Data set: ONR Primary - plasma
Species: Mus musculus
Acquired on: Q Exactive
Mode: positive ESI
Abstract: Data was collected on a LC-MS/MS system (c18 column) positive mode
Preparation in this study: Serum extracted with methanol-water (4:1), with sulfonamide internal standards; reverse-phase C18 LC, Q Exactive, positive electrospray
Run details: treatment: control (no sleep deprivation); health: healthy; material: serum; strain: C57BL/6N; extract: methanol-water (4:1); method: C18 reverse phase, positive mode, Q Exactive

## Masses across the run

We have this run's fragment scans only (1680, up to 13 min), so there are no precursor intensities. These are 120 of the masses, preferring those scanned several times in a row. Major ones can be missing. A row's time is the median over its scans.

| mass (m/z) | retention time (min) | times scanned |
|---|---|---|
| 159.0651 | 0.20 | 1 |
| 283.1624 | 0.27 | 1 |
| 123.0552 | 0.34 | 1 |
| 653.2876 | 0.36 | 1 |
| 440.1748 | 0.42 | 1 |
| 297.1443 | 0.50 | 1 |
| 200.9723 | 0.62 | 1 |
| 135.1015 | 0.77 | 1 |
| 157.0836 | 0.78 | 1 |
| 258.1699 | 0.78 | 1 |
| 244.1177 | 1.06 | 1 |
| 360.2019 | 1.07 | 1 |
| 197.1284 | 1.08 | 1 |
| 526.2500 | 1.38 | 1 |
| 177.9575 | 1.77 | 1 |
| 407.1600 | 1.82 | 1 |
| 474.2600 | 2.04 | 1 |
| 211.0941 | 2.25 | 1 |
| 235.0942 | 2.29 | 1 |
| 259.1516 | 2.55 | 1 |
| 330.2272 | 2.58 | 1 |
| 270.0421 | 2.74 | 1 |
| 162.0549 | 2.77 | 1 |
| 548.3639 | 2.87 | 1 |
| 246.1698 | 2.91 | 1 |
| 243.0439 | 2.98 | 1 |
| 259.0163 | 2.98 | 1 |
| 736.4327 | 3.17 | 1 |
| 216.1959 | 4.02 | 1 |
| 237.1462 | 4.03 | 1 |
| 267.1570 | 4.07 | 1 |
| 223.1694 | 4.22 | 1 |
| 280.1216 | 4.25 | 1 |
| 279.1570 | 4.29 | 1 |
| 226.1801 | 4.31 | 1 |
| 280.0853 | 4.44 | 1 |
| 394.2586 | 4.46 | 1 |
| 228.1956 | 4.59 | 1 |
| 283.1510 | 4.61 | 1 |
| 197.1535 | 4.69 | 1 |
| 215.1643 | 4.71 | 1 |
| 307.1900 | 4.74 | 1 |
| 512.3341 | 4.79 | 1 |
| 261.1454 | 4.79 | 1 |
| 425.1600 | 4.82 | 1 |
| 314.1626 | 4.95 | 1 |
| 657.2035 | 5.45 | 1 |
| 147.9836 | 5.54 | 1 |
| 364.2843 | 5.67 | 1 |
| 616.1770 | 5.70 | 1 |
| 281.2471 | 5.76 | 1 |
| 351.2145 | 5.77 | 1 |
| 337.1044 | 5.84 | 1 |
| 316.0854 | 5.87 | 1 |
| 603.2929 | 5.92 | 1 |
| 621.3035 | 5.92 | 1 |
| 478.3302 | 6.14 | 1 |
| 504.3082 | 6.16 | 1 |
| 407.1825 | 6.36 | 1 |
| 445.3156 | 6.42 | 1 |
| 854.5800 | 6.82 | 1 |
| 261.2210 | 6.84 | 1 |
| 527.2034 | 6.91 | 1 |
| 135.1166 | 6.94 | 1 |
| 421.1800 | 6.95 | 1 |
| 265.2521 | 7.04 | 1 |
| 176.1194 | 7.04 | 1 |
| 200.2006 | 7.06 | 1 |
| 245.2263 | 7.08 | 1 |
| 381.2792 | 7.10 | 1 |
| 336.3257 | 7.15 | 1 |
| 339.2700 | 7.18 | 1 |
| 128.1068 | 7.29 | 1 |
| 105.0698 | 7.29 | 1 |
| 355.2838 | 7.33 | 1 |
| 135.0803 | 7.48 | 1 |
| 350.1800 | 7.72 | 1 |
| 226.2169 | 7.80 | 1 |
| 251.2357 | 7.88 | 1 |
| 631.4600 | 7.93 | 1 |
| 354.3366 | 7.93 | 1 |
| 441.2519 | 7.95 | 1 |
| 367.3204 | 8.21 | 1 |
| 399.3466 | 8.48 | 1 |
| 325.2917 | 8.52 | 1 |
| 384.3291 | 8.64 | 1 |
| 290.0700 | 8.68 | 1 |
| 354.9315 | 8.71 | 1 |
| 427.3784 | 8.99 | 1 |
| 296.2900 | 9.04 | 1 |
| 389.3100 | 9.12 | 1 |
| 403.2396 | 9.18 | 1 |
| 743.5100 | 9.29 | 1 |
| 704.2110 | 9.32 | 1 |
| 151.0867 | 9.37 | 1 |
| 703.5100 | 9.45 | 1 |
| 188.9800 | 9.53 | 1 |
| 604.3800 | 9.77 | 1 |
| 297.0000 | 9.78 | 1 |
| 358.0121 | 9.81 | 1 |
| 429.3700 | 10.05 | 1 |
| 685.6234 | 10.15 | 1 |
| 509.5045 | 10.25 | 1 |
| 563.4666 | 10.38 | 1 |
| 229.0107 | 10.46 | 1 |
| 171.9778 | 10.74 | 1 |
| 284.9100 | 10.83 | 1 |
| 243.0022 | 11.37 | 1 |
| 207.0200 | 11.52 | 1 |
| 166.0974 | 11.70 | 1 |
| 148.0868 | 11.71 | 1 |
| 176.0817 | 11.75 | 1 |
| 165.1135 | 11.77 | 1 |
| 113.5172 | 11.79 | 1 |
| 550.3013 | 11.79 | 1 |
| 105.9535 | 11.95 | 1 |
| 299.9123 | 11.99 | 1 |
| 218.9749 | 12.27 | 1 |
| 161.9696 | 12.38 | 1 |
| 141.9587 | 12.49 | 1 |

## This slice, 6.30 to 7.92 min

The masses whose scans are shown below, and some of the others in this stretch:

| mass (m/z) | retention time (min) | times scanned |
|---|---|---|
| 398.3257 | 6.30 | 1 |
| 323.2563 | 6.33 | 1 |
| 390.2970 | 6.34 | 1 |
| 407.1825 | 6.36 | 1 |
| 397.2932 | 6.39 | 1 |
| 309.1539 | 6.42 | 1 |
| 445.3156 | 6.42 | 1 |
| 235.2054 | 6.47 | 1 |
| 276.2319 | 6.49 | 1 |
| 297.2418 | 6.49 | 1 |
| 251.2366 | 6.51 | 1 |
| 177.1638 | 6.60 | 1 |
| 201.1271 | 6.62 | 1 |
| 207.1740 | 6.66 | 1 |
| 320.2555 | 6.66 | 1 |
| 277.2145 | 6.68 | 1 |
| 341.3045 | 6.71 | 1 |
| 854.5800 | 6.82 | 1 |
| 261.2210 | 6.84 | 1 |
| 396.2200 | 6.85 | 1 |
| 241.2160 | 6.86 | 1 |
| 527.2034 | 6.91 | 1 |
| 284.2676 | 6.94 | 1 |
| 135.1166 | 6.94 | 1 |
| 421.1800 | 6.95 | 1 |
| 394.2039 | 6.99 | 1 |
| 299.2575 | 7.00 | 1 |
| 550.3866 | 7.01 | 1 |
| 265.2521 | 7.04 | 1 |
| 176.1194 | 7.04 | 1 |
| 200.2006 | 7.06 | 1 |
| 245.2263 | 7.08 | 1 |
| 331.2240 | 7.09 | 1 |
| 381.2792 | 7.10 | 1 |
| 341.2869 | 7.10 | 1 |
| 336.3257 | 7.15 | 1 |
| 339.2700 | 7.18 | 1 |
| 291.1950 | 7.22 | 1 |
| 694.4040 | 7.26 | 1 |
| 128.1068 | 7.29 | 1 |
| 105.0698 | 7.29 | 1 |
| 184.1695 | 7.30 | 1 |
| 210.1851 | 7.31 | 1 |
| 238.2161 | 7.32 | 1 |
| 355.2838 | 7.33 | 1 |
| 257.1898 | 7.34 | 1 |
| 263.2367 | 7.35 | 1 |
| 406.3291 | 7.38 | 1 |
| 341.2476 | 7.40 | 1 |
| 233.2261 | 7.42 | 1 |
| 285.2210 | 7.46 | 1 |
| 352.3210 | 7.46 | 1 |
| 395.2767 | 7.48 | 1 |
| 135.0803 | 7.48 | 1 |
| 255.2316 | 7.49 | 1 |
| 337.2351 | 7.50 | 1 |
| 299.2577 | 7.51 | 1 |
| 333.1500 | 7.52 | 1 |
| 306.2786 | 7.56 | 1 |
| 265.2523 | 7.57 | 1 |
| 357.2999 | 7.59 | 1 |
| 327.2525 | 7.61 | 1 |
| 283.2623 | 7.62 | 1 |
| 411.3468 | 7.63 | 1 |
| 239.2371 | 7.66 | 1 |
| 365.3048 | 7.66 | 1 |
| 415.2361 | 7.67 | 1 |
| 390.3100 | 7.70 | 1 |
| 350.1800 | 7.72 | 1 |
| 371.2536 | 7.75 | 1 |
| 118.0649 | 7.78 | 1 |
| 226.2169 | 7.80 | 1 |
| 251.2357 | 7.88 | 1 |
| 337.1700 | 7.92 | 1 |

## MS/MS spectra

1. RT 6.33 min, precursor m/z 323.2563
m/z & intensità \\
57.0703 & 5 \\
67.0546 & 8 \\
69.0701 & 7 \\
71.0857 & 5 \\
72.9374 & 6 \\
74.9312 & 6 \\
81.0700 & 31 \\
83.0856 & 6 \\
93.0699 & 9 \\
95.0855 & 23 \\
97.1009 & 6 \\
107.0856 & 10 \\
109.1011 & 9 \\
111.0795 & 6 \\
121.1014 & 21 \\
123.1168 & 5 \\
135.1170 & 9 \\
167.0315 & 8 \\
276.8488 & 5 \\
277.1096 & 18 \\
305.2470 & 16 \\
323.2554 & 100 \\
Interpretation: Losses from the precursor: H2O to 305.2470. By mass alone: 123.1168 C9H15+, 121.1014 C9H13+, 109.1011 C8H13+, 107.0856 C8H11+, 97.1009 C7H13+, 95.0855 C7H11+, 93.0699 C7H9+, 83.0856 C6H11+, 81.0700 C6H9+, 71.0857 C5H11+, 69.0701 C5H9+, 67.0546 C5H7+, 57.0703 C4H9+. Formula: undetermined. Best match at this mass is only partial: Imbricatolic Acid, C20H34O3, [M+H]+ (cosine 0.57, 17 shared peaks).

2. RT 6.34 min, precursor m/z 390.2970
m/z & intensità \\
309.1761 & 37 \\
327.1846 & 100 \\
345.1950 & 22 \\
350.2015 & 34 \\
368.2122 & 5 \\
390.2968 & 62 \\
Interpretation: Best ion formula, uncertain: C22H41NNaO3+. Another ion of the same compound would help confirm this. Some main peaks are unassigned, so the spectrum may be mixed.

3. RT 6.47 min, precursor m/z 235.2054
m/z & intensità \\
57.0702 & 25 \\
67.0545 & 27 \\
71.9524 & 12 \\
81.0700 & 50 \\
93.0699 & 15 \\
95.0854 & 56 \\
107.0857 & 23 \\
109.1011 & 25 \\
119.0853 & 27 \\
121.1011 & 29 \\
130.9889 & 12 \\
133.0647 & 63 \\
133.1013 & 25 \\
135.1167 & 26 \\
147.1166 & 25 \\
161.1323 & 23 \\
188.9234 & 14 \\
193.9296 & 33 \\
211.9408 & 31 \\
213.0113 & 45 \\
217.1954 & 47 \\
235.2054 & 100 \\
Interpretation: Composition C16H27O+; not identified further. Confidence 0.99.
Fragment ions: 57.0702 C4H9+; 67.0545 C5H7+; 81.0700 C6H9+; 93.0699 C7H9+; 95.0854 C7H11+; 107.0857 C8H11+; 109.1011 C8H13+; 119.0853 C9H11+; 121.1011 C9H13+; 133.1013 C10H13+; 135.1167 C10H15+; 147.1166 C11H15+ loss of C5H12O; 161.1323 C12H17+ loss of C4H10O; 217.1954 C16H25+ loss of H2O; 235.2054 C16H27O+ (precursor)

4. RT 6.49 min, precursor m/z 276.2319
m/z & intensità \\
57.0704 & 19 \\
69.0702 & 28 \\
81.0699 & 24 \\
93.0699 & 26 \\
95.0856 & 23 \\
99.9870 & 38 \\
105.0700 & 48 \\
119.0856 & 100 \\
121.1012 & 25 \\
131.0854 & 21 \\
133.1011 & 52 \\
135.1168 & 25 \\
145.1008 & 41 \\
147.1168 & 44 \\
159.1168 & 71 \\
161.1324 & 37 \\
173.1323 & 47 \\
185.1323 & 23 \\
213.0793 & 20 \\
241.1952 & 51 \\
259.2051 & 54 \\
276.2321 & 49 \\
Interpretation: Best ion formula, uncertain: C18H30NO+. Confidence 0.78.
Fragment ions: 57.0704 C4H9+; 69.0702 C5H9+; 81.0699 C6H9+; 93.0699 C7H9+; 95.0856 C7H11+; 105.0700 C8H9+; 119.0856 C9H11+; 121.1012 C9H13+; 131.0854 C10H11+; 133.1011 C10H13+; 135.1168 C10H15+; 145.1008 C11H13+; 147.1168 C11H15+; 159.1168 C12H15+; 161.1324 C12H17+; 173.1323 C13H17+; 241.1952 C18H25+ loss of H2O + NH3; 259.2051 C18H27O+ loss of NH3; 276.2321 C18H30NO+ (precursor)

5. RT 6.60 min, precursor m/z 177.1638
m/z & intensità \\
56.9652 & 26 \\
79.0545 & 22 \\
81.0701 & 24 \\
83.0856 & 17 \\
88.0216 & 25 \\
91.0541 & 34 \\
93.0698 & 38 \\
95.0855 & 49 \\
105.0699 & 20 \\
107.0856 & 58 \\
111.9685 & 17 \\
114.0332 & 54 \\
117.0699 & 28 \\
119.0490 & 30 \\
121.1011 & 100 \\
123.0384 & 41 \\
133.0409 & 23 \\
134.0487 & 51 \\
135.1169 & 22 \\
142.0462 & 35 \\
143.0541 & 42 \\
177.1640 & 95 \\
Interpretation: Composition C13H21+; not identified further.

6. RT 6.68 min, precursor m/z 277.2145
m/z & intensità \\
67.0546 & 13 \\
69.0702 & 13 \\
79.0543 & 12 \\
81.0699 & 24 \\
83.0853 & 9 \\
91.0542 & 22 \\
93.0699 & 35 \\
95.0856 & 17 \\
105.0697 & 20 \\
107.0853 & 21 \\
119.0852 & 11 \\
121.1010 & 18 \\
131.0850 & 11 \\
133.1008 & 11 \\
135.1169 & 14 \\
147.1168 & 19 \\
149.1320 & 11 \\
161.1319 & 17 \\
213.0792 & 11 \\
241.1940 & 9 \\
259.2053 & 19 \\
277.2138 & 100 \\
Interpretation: Losses from the precursor: H2O to 259.2053, 2 H2O to 241.1940. By mass alone: 161.1319 C12H17+, 149.1320 C11H17+, 147.1168 C11H15+, 135.1169 C10H15+, 133.1008 C10H13+, 131.0850 C10H11+, 121.1010 C9H13+, 119.0852 C9H11+, 107.0853 C8H11+, 105.0697 C8H9+, 95.0856 C7H11+, 93.0699 C7H9+, 91.0542 C7H7+, 83.0853 C6H11+, 81.0699 C6H9+, 79.0543 C6H7+, 69.0702 C5H9+, 67.0546 C5H7+. Often a marker: 91.0542 (benzyl or tropylium); isomers are possible. Formula: undetermined. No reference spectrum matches.

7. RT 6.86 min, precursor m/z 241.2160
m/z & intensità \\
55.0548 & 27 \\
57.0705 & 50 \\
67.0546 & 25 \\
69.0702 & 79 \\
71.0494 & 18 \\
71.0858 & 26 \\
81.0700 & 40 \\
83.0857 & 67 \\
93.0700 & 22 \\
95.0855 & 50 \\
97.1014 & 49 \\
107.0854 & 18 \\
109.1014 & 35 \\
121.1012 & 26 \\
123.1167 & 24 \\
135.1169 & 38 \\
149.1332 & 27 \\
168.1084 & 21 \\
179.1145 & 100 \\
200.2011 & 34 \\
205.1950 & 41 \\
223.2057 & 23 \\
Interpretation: Composition C15H29O2+; not identified further. Confidence 1.00.
Fragment ions: 55.0548 C4H7+; 57.0705 C4H9+; 67.0546 C5H7+; 69.0702 C5H9+; 71.0494 C4H7O+; 71.0858 C5H11+; 81.0700 C6H9+; 83.0857 C6H11+; 93.0700 C7H9+; 95.0855 C7H11+; 97.1014 C7H13+; 107.0854 C8H11+; 109.1014 C8H13+; 121.1012 C9H13+; 123.1167 C9H15+; 205.1950 C15H25+ loss of 2 H2O; 223.2057 C15H27O+ loss of H2O

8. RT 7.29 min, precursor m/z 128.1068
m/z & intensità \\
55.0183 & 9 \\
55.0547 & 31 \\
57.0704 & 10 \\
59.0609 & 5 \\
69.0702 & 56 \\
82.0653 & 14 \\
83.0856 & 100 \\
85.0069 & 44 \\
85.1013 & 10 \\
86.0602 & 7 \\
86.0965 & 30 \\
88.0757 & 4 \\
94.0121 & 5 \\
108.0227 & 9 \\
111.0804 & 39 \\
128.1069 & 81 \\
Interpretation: Composition C7H14NO+; not identified further. Confidence 1.00.
Fragment ions: 55.0183 C3H3O+ loss of C4H11N; 55.0547 C4H7+ loss of C3H7NO; 57.0704 C4H9+ loss of C3H5NO; 69.0702 C5H9+ loss of C2H5NO; 82.0653 C5H8N+ loss of C2H6O; 83.0856 C6H11+ loss of CH3NO; 85.1013 C6H13+ loss of HNCO; 86.0602 C4H8NO+ loss of C3H6; 86.0965 C5H12N+ loss of C2H2O; 88.0757 C4H10NO+ loss of C3H4; 111.0804 C7H11O+ loss of NH3; 128.1069 C7H14NO+ (precursor)

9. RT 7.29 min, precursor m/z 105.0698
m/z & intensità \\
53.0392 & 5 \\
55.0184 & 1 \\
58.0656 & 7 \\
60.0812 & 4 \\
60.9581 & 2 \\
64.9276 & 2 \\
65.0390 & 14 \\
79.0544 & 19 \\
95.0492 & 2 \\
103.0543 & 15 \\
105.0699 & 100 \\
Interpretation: Composition C8H9+; not identified further. Confidence 1.00.
Fragment ions: 53.0392 C4H5+ loss of C4H4; 65.0390 C5H5+ loss of C3H4; 79.0544 C6H7+ loss of C2H2; 105.0699 C8H9+ (precursor)

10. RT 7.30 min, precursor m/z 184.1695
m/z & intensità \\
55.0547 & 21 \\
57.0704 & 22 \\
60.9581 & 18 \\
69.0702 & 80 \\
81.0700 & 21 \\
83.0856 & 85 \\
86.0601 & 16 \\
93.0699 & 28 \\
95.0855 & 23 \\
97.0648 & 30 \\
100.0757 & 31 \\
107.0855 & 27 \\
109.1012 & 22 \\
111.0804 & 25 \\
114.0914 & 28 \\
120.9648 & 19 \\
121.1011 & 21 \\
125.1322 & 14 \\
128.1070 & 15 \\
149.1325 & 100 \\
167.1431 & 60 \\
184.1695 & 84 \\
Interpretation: Composition C11H22NO+; not identified further. Confidence 0.99.
Chance of each structure for C11H23NO2 [M+H-H2O]+: 3-hydroxyundecanamide, CCCCCCCCC(O)CC(N)=O: 0.23; none of these: 0.77
Fragment ions: 55.0547 C4H7+; 57.0704 C4H9+; 69.0702 C5H9+; 81.0700 C6H9+; 83.0856 C6H11+; 86.0601 C4H8NO+ loss of C7H14; 93.0699 C7H9+; 95.0855 C7H11+ loss of C4H11NO; 97.0648 C6H9O+ loss of C5H13N; 100.0757 C5H10NO+ loss of C6H12; 107.0855 C8H11+; 109.1012 C8H13+ loss of C3H9NO; 111.0804 C7H11O+ loss of C4H11N; 114.0914 C6H12NO+ loss of C5H10; 121.1011 C9H13+; 125.1322 C9H17+ loss of C2H5NO; 128.1070 C7H14NO+ loss of C4H8; 149.1325 C11H17+ loss of H2O + NH3; 167.1431 C11H19O+ loss of NH3; 184.1695 C11H22NO+ (precursor)

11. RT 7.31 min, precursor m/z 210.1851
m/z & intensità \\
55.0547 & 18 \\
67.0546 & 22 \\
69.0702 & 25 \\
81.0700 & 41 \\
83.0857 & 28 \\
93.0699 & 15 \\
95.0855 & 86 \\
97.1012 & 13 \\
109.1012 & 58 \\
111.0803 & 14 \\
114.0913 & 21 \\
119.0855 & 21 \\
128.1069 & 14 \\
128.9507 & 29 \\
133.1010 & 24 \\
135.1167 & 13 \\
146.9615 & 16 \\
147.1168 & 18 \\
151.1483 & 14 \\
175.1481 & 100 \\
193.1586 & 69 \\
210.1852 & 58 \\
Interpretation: Composition C13H24NO+; not identified further. Confidence 0.96.
Fragment ions: 55.0547 C4H7+; 67.0546 C5H7+; 69.0702 C5H9+; 81.0700 C6H9+; 83.0857 C6H11+; 93.0699 C7H9+; 95.0855 C7H11+; 97.1012 C7H13+; 109.1012 C8H13+; 111.0803 C7H11O+ loss of C6H13N; 114.0913 C6H12NO+ loss of C7H12; 128.1069 C7H14NO+ loss of C6H10; 133.1010 C10H13+; 135.1167 C10H15+ loss of C3H9NO; 147.1168 C11H15+; 151.1483 C11H19+ loss of C2H5NO; 175.1481 C13H19+ loss of H2O + NH3; 193.1586 C13H21O+ loss of NH3; 210.1852 C13H24NO+ (precursor)

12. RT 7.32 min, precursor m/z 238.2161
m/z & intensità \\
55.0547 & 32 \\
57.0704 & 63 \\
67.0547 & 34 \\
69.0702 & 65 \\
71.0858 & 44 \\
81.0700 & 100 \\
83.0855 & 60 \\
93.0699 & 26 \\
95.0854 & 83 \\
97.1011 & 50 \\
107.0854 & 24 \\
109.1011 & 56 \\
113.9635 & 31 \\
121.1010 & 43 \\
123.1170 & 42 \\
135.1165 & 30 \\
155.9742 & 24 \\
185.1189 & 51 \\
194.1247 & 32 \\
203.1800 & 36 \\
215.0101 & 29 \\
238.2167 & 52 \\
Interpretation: Composition C15H28NO+; not identified further. Confidence 0.97.
Fragment ions: 55.0547 C4H7+; 57.0704 C4H9+; 67.0547 C5H7+; 69.0702 C5H9+; 71.0858 C5H11+; 81.0700 C6H9+; 83.0855 C6H11+; 93.0699 C7H9+; 95.0854 C7H11+; 97.1011 C7H13+; 107.0854 C8H11+; 109.1011 C8H13+; 121.1010 C9H13+; 123.1170 C9H15+; 135.1165 C10H15+; 203.1800 C15H23+ loss of H2O + NH3; 238.2167 C15H28NO+ (precursor)

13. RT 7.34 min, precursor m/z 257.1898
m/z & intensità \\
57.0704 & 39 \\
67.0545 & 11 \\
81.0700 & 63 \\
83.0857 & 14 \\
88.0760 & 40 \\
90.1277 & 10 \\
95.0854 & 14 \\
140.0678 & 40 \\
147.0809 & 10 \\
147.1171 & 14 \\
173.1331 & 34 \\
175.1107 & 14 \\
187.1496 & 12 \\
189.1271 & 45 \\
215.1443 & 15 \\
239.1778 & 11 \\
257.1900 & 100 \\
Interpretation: Composition C18H25O+; not identified further. Confidence 0.99.
Fragment ions: 57.0704 C4H9+; 67.0545 C5H7+; 81.0700 C6H9+; 83.0857 C6H11+; 95.0854 C7H11+; 147.0809 C10H11O+; 147.1171 C11H15+; 173.1331 C13H17+ loss of C5H8O; 189.1271 C13H17O+ loss of C5H8; 257.1900 C18H25O+ (precursor)

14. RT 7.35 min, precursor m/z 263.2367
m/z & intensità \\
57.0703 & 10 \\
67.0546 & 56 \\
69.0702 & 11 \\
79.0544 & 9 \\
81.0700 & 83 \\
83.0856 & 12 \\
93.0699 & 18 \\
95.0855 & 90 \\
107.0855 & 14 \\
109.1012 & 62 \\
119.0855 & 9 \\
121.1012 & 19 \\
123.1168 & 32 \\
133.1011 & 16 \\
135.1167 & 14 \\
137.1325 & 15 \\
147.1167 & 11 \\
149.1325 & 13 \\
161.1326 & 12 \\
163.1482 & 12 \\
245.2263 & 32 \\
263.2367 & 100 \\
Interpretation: Composition C18H31O+; not identified further. Confidence 1.00.
Fragment ions: 57.0703 C4H9+; 67.0546 C5H7+; 69.0702 C5H9+; 79.0544 C6H7+; 81.0700 C6H9+; 83.0856 C6H11+; 93.0699 C7H9+; 95.0855 C7H11+; 107.0855 C8H11+; 109.1012 C8H13+; 119.0855 C9H11+; 121.1012 C9H13+; 123.1168 C9H15+; 133.1011 C10H13+; 135.1167 C10H15+; 137.1325 C10H17+; 147.1167 C11H15+; 149.1325 C11H17+; 161.1326 C12H17+; 163.1482 C12H19+; 245.2263 C18H29+ loss of H2O; 263.2367 C18H31O+ (precursor)

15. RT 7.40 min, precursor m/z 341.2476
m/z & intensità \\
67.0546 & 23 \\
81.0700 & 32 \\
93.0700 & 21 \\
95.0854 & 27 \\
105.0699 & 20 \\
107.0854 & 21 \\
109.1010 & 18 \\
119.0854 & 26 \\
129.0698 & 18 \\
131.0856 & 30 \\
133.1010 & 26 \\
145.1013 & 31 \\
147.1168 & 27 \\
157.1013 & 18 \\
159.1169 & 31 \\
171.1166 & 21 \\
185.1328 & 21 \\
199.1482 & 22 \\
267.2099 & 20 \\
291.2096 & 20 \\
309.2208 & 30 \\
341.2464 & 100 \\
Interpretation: Composition C23H33O2+; not identified further. Confidence 0.98.
Fragment ions: 67.0546 C5H7+; 81.0700 C6H9+; 93.0700 C7H9+; 95.0854 C7H11+; 105.0699 C8H9+; 107.0854 C8H11+; 109.1010 C8H13+; 119.0854 C9H11+; 129.0698 C10H9+; 131.0856 C10H11+; 133.1010 C10H13+; 145.1013 C11H13+; 147.1168 C11H15+; 157.1013 C12H13+; 159.1169 C12H15+; 171.1166 C13H15+; 185.1328 C14H17+; 199.1482 C15H19+; 267.2099 C20H27+ loss of C3H6O2; 291.2096 C22H27+; 309.2208 C22H29O+ loss of CH4O; 341.2464 C23H33O2+ (precursor)

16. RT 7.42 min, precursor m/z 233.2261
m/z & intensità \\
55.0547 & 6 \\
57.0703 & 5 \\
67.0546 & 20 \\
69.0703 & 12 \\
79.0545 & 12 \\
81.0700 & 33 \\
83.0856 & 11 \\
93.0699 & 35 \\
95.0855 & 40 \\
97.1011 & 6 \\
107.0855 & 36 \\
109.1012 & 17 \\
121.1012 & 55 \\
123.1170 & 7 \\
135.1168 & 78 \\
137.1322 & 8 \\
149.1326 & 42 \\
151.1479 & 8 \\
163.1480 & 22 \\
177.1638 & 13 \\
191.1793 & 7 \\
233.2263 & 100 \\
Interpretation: Composition C17H29+; not identified further. Confidence 1.00.
Fragment ions: 55.0547 C4H7+; 57.0703 C4H9+; 67.0546 C5H7+; 69.0703 C5H9+; 79.0545 C6H7+; 81.0700 C6H9+; 83.0856 C6H11+; 93.0699 C7H9+; 95.0855 C7H11+; 97.1011 C7H13+; 107.0855 C8H11+; 109.1012 C8H13+; 121.1012 C9H13+; 123.1170 C9H15+; 135.1168 C10H15+ loss of C7H14; 137.1322 C10H17+ loss of C7H12; 149.1326 C11H17+ loss of C6H12; 151.1479 C11H19+ loss of C6H10; 163.1480 C12H19+ loss of C5H10; 177.1638 C13H21+ loss of C4H8; 191.1793 C14H23+ loss of C3H6; 233.2263 C17H29+ (precursor)

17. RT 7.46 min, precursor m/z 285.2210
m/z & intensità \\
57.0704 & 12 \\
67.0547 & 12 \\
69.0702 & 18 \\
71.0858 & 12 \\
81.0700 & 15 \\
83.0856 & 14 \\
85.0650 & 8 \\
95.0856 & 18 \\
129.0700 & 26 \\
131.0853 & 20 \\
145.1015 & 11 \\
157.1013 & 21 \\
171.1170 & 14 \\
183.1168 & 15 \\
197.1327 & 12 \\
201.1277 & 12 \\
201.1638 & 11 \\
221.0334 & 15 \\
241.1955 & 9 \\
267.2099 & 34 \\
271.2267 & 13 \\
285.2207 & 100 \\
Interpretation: Composition C20H29O+; not identified further. Confidence 1.00.
Fragment ions: 57.0704 C4H9+; 67.0547 C5H7+; 69.0702 C5H9+; 71.0858 C5H11+; 81.0700 C6H9+; 83.0856 C6H11+; 85.0650 C5H9O+; 95.0856 C7H11+; 129.0700 C10H9+; 131.0853 C10H11+; 145.1015 C11H13+; 157.1013 C12H13+; 171.1170 C13H15+; 183.1168 C14H15+; 197.1327 C15H17+ loss of C5H12O; 201.1277 C14H17O+ loss of C6H12; 201.1638 C15H21+ loss of C5H8O; 241.1955 C18H25+ loss of C2H4O; 267.2099 C20H27+ loss of H2O; 285.2207 C20H29O+ (precursor)

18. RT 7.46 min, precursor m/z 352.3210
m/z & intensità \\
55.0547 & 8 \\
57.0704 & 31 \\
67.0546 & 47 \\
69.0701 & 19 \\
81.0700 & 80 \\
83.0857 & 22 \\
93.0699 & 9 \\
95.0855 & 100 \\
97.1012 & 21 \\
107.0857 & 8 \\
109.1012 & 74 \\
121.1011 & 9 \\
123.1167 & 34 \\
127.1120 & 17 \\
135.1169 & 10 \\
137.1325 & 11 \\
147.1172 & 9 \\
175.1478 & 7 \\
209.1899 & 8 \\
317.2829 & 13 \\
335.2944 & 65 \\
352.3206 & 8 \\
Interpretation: C22H42NO2+; most likely C22H38O2 as [M+NH4]+. No structure assigned. Confidence 0.92. Class: Fatty Acyls.
Fragment ions: 55.0547 C4H7+; 57.0704 C4H9+; 67.0546 C5H7+; 69.0701 C5H9+; 81.0700 C6H9+; 83.0857 C6H11+; 93.0699 C7H9+; 95.0855 C7H11+; 97.1012 C7H13+; 107.0857 C8H11+; 109.1012 C8H13+; 121.1011 C9H13+; 123.1167 C9H15+; 127.1120 C8H15O+; 135.1169 C10H15+; 137.1325 C10H17+; 147.1172 C11H15+; 175.1478 C13H19+; 209.1899 C14H25O+; 317.2829 C22H37O+ loss of H2O + NH3; 335.2944 C22H39O2+ loss of NH3; 352.3206 C22H42NO2+ (precursor)

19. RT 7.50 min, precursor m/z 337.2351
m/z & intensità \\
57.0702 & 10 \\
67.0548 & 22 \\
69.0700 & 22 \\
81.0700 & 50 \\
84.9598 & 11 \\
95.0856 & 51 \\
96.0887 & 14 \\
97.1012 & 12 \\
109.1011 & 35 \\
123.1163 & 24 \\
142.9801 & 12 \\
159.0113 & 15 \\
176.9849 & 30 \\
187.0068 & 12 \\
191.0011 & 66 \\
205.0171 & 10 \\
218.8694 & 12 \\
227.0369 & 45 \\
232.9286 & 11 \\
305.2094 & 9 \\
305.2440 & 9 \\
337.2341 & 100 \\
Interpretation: Best ion formula, uncertain: C18H34NaO4+. Another ion of the same compound would help confirm this.

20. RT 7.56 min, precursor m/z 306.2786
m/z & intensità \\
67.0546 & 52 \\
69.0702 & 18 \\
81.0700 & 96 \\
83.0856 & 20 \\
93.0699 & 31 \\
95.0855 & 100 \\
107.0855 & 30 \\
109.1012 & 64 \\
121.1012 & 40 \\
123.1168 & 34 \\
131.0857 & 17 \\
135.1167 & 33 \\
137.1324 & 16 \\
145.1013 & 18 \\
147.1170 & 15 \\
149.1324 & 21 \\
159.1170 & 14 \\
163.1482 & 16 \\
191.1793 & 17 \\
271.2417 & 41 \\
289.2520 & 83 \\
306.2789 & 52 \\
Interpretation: Composition C20H36NO+; not identified further. Confidence 0.99.
Fragment ions: 67.0546 C5H7+; 69.0702 C5H9+; 81.0700 C6H9+; 83.0856 C6H11+; 93.0699 C7H9+; 95.0855 C7H11+; 107.0855 C8H11+; 109.1012 C8H13+; 121.1012 C9H13+; 123.1168 C9H15+; 131.0857 C10H11+; 135.1167 C10H15+; 137.1324 C10H17+; 145.1013 C11H13+; 147.1170 C11H15+; 149.1324 C11H17+; 159.1170 C12H15+; 163.1482 C12H19+; 191.1793 C14H23+; 271.2417 C20H31+ loss of H2O + NH3; 289.2520 C20H33O+ loss of NH3; 306.2789 C20H36NO+ (precursor)

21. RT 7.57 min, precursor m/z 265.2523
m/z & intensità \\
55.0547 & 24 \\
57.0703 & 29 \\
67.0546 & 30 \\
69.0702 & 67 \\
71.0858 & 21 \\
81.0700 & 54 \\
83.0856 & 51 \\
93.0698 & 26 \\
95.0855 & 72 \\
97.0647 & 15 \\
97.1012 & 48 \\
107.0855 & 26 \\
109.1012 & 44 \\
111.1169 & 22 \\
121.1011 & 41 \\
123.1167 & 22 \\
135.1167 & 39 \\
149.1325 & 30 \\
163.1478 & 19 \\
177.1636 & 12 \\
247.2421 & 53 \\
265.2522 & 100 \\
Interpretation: Composition C18H33O+; not identified further. Confidence 1.00. Class: Fatty Acyls.
Fragment ions: 55.0547 C4H7+; 57.0703 C4H9+; 67.0546 C5H7+; 69.0702 C5H9+; 71.0858 C5H11+; 81.0700 C6H9+; 83.0856 C6H11+; 93.0698 C7H9+; 95.0855 C7H11+; 97.0647 C6H9O+; 97.1012 C7H13+; 107.0855 C8H11+; 109.1012 C8H13+; 111.1169 C8H15+; 121.1011 C9H13+; 123.1167 C9H15+; 135.1167 C10H15+; 149.1325 C11H17+; 163.1478 C12H19+; 177.1636 C13H21+ loss of C5H12O; 247.2421 C18H31+ loss of H2O; 265.2522 C18H33O+ (precursor)

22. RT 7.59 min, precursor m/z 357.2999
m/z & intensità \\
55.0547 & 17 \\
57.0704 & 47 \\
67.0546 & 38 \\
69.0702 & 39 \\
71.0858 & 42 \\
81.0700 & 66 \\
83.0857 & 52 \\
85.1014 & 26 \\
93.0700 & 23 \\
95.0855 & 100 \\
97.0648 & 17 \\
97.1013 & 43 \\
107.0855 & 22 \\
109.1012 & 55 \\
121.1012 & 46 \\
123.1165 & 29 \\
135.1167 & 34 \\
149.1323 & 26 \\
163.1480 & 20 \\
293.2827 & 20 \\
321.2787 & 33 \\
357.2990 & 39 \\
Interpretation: Lipid MG 18:1 (C21H40O4, [M+H]+); chains and positions are not fixed. Confidence 0.95.
Fragment ions: 55.0547 C4H7+; 57.0704 C4H9+; 67.0546 C5H7+; 69.0702 C5H9+; 71.0858 C5H11+; 81.0700 C6H9+; 83.0857 C6H11+; 85.1014 C6H13+; 93.0700 C7H9+; 95.0855 C7H11+; 97.0648 C6H9O+; 97.1013 C7H13+; 107.0855 C8H11+; 109.1012 C8H13+; 121.1012 C9H13+; 123.1165 C9H15+; 135.1167 C10H15+; 149.1323 C11H17+; 163.1480 C12H19+; 321.2787 C21H37O2+ loss of 2 H2O; 357.2990 C21H41O4+ (precursor)

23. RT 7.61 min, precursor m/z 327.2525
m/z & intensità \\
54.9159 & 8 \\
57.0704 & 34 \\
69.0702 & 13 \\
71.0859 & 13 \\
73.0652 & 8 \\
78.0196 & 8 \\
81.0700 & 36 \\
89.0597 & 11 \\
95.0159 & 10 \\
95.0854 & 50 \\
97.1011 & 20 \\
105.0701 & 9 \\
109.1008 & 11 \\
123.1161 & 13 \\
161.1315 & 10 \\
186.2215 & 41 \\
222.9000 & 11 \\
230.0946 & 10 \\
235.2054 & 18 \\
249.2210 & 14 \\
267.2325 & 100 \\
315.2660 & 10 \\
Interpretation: C19H35O4+; most likely C19H34O4 as [M+H]+. No structure assigned. Confidence 0.91.
Fragment ions: 57.0704 C4H9+; 69.0702 C5H9+; 71.0859 C5H11+; 73.0652 C4H9O+; 81.0700 C6H9+; 95.0854 C7H11+; 97.1011 C7H13+; 105.0701 C8H9+; 109.1008 C8H13+; 123.1161 C9H15+; 161.1315 C12H17+; 235.2054 C16H27O+ loss of C3H8O3; 249.2210 C17H29O+ loss of C2H6O3; 267.2325 C17H31O2+ loss of C2H4O2

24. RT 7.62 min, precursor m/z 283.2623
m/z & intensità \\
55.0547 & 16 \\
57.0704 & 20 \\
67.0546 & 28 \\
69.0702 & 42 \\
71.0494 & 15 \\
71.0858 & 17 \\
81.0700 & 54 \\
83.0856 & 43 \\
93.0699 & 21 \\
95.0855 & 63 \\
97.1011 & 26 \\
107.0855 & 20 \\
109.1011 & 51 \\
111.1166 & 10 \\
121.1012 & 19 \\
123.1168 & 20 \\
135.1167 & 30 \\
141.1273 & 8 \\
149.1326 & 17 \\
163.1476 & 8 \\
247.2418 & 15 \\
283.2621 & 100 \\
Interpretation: C18H35O2+; most likely C18H34O2 as [M+H]+. No structure assigned. Confidence 0.80.
Fragment ions: 55.0547 C4H7+; 57.0704 C4H9+; 67.0546 C5H7+; 69.0702 C5H9+; 71.0494 C4H7O+; 71.0858 C5H11+; 81.0700 C6H9+; 83.0856 C6H11+; 93.0699 C7H9+; 95.0855 C7H11+; 97.1011 C7H13+; 107.0855 C8H11+; 109.1011 C8H13+; 111.1166 C8H15+; 121.1012 C9H13+; 123.1168 C9H15+; 135.1167 C10H15+; 141.1273 C9H17O+; 149.1326 C11H17+; 247.2418 C18H31+ loss of 2 H2O; 283.2621 C18H35O2+ (precursor)

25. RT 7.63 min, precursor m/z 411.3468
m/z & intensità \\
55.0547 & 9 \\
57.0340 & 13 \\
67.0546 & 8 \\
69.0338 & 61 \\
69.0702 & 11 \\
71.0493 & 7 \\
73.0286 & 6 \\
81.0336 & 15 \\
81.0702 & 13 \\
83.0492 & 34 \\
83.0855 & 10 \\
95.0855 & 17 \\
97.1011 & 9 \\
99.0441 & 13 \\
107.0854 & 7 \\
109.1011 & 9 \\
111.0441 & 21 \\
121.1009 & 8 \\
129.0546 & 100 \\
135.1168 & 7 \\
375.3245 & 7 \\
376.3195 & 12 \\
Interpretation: Composition C25H47O4+; not identified further. Confidence 0.98.
Fragment ions: 55.0547 C4H7+; 57.0340 C3H5O+; 67.0546 C5H7+; 69.0338 C4H5O+; 69.0702 C5H9+; 71.0493 C4H7O+; 73.0286 C3H5O2+; 81.0336 C5H5O+; 81.0702 C6H9+; 83.0492 C5H7O+; 83.0855 C6H11+; 95.0855 C7H11+; 97.1011 C7H13+; 99.0441 C5H7O2+; 107.0854 C8H11+; 109.1011 C8H13+; 111.0441 C6H7O2+; 121.1009 C9H13+; 129.0546 C6H9O3+; 135.1168 C10H15+; 375.3245 C25H43O2+ loss of 2 H2O

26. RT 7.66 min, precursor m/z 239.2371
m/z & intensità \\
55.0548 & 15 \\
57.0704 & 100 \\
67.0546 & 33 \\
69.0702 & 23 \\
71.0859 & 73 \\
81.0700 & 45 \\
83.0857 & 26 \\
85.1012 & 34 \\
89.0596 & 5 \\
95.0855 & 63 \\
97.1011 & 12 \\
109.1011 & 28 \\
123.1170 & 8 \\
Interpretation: Composition C16H31O+; not identified further. Confidence 1.00. Class: Fatty Acyls.
Fragment ions: 55.0548 C4H7+; 57.0704 C4H9+; 67.0546 C5H7+; 69.0702 C5H9+; 71.0859 C5H11+; 81.0700 C6H9+; 83.0857 C6H11+; 85.1012 C6H13+; 95.0855 C7H11+; 97.1011 C7H13+; 109.1011 C8H13+; 123.1170 C9H15+

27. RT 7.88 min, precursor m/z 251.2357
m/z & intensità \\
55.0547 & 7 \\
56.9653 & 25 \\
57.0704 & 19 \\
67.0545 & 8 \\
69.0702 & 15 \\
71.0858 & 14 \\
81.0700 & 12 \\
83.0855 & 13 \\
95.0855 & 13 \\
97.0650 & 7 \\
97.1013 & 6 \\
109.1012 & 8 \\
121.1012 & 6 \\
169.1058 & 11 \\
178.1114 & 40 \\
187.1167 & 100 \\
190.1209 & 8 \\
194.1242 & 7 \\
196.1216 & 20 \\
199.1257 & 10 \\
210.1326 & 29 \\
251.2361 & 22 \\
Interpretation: Best ion formula, uncertain: C17H31O+. A better scan would help confirm this. Some main peaks are unassigned, so the spectrum may be mixed.

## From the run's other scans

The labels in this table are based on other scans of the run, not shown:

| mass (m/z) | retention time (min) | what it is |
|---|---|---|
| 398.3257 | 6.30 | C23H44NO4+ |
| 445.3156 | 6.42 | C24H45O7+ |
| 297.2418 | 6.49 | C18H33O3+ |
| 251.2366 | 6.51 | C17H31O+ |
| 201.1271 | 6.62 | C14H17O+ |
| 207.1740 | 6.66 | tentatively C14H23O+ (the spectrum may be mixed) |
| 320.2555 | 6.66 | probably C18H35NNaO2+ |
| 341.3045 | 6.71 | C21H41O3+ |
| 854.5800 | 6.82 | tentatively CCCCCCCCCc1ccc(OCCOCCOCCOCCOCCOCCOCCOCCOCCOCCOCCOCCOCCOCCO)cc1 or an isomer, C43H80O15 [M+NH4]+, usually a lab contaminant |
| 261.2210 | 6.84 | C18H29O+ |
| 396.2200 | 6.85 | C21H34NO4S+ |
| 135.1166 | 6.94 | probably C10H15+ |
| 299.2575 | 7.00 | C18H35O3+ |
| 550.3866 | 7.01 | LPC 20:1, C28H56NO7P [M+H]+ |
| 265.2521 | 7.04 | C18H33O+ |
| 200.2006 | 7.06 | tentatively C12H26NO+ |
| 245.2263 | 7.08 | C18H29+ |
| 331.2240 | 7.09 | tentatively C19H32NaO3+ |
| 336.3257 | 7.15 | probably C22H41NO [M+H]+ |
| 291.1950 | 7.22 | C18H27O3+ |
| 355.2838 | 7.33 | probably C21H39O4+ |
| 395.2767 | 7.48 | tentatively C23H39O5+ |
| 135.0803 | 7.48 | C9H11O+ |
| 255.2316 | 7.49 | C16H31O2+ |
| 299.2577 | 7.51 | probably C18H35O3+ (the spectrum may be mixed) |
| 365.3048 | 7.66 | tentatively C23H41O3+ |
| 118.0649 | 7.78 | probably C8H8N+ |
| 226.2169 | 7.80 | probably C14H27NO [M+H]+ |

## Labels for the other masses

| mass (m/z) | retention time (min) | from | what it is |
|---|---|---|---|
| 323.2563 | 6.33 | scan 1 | not assigned |
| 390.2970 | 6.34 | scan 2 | tentatively C22H41NNaO3+ (the spectrum may be mixed) |
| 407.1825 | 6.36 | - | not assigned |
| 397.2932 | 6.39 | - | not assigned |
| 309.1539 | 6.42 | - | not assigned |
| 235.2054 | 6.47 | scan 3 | C16H27O+ |
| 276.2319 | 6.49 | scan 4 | tentatively C18H30NO+ |
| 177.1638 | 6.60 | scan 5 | probably C13H21+ |
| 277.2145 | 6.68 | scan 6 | not assigned |
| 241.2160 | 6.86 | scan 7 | C15H29O2+ |
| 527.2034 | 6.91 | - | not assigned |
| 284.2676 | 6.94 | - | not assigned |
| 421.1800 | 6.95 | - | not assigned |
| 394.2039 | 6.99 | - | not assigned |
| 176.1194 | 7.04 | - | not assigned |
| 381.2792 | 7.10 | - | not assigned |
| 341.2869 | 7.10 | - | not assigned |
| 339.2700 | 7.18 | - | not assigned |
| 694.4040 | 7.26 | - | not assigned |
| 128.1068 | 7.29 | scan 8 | C7H14NO+ |
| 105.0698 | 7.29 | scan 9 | C8H9+ |
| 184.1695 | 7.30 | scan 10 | C11H22NO+ |
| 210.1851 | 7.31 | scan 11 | C13H24NO+ |
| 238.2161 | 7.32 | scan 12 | C15H28NO+ |
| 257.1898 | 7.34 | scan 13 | C18H25O+ |
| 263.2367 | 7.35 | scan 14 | C18H31O+ |
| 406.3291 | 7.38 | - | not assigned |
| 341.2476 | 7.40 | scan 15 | C23H33O2+ |
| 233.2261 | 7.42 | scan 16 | C17H29+ |
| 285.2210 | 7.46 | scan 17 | C20H29O+ |
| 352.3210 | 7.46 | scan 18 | probably C22H38O2 [M+NH4]+ |
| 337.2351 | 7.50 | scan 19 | tentatively C18H34NaO4+ |
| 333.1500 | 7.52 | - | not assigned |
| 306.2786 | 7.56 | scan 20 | C20H36NO+ |
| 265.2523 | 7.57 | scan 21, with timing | probably [M+H-H2O]+ of the molecule that gives 283.2623 (C18H34O2), in a PEG-type series, so probably a contaminant |
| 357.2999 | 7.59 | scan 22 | MG 18:1, C21H40O4 [M+H]+ |
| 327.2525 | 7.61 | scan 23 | probably C19H34O4 [M+H]+ |
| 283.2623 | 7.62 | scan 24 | probably C18H34O2 [M+H]+, in a PEG-type series, so probably a contaminant |
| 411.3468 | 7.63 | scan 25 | C25H47O4+ |
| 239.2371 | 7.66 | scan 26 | C16H31O+, in a PEG-type series, so probably a contaminant |
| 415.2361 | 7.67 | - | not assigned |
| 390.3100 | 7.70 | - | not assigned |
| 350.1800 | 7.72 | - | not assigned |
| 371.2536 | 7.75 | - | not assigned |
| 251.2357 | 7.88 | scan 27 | tentatively C17H31O+ (the spectrum may be mixed) |
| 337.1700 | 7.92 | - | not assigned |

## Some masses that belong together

- At 7.62 min, 2 masses probably come from one molecule, C18H34O2, in a PEG-type series, so probably a contaminant: 283.2623 [M+H]+ and 265.2523 [M+H-H2O]+.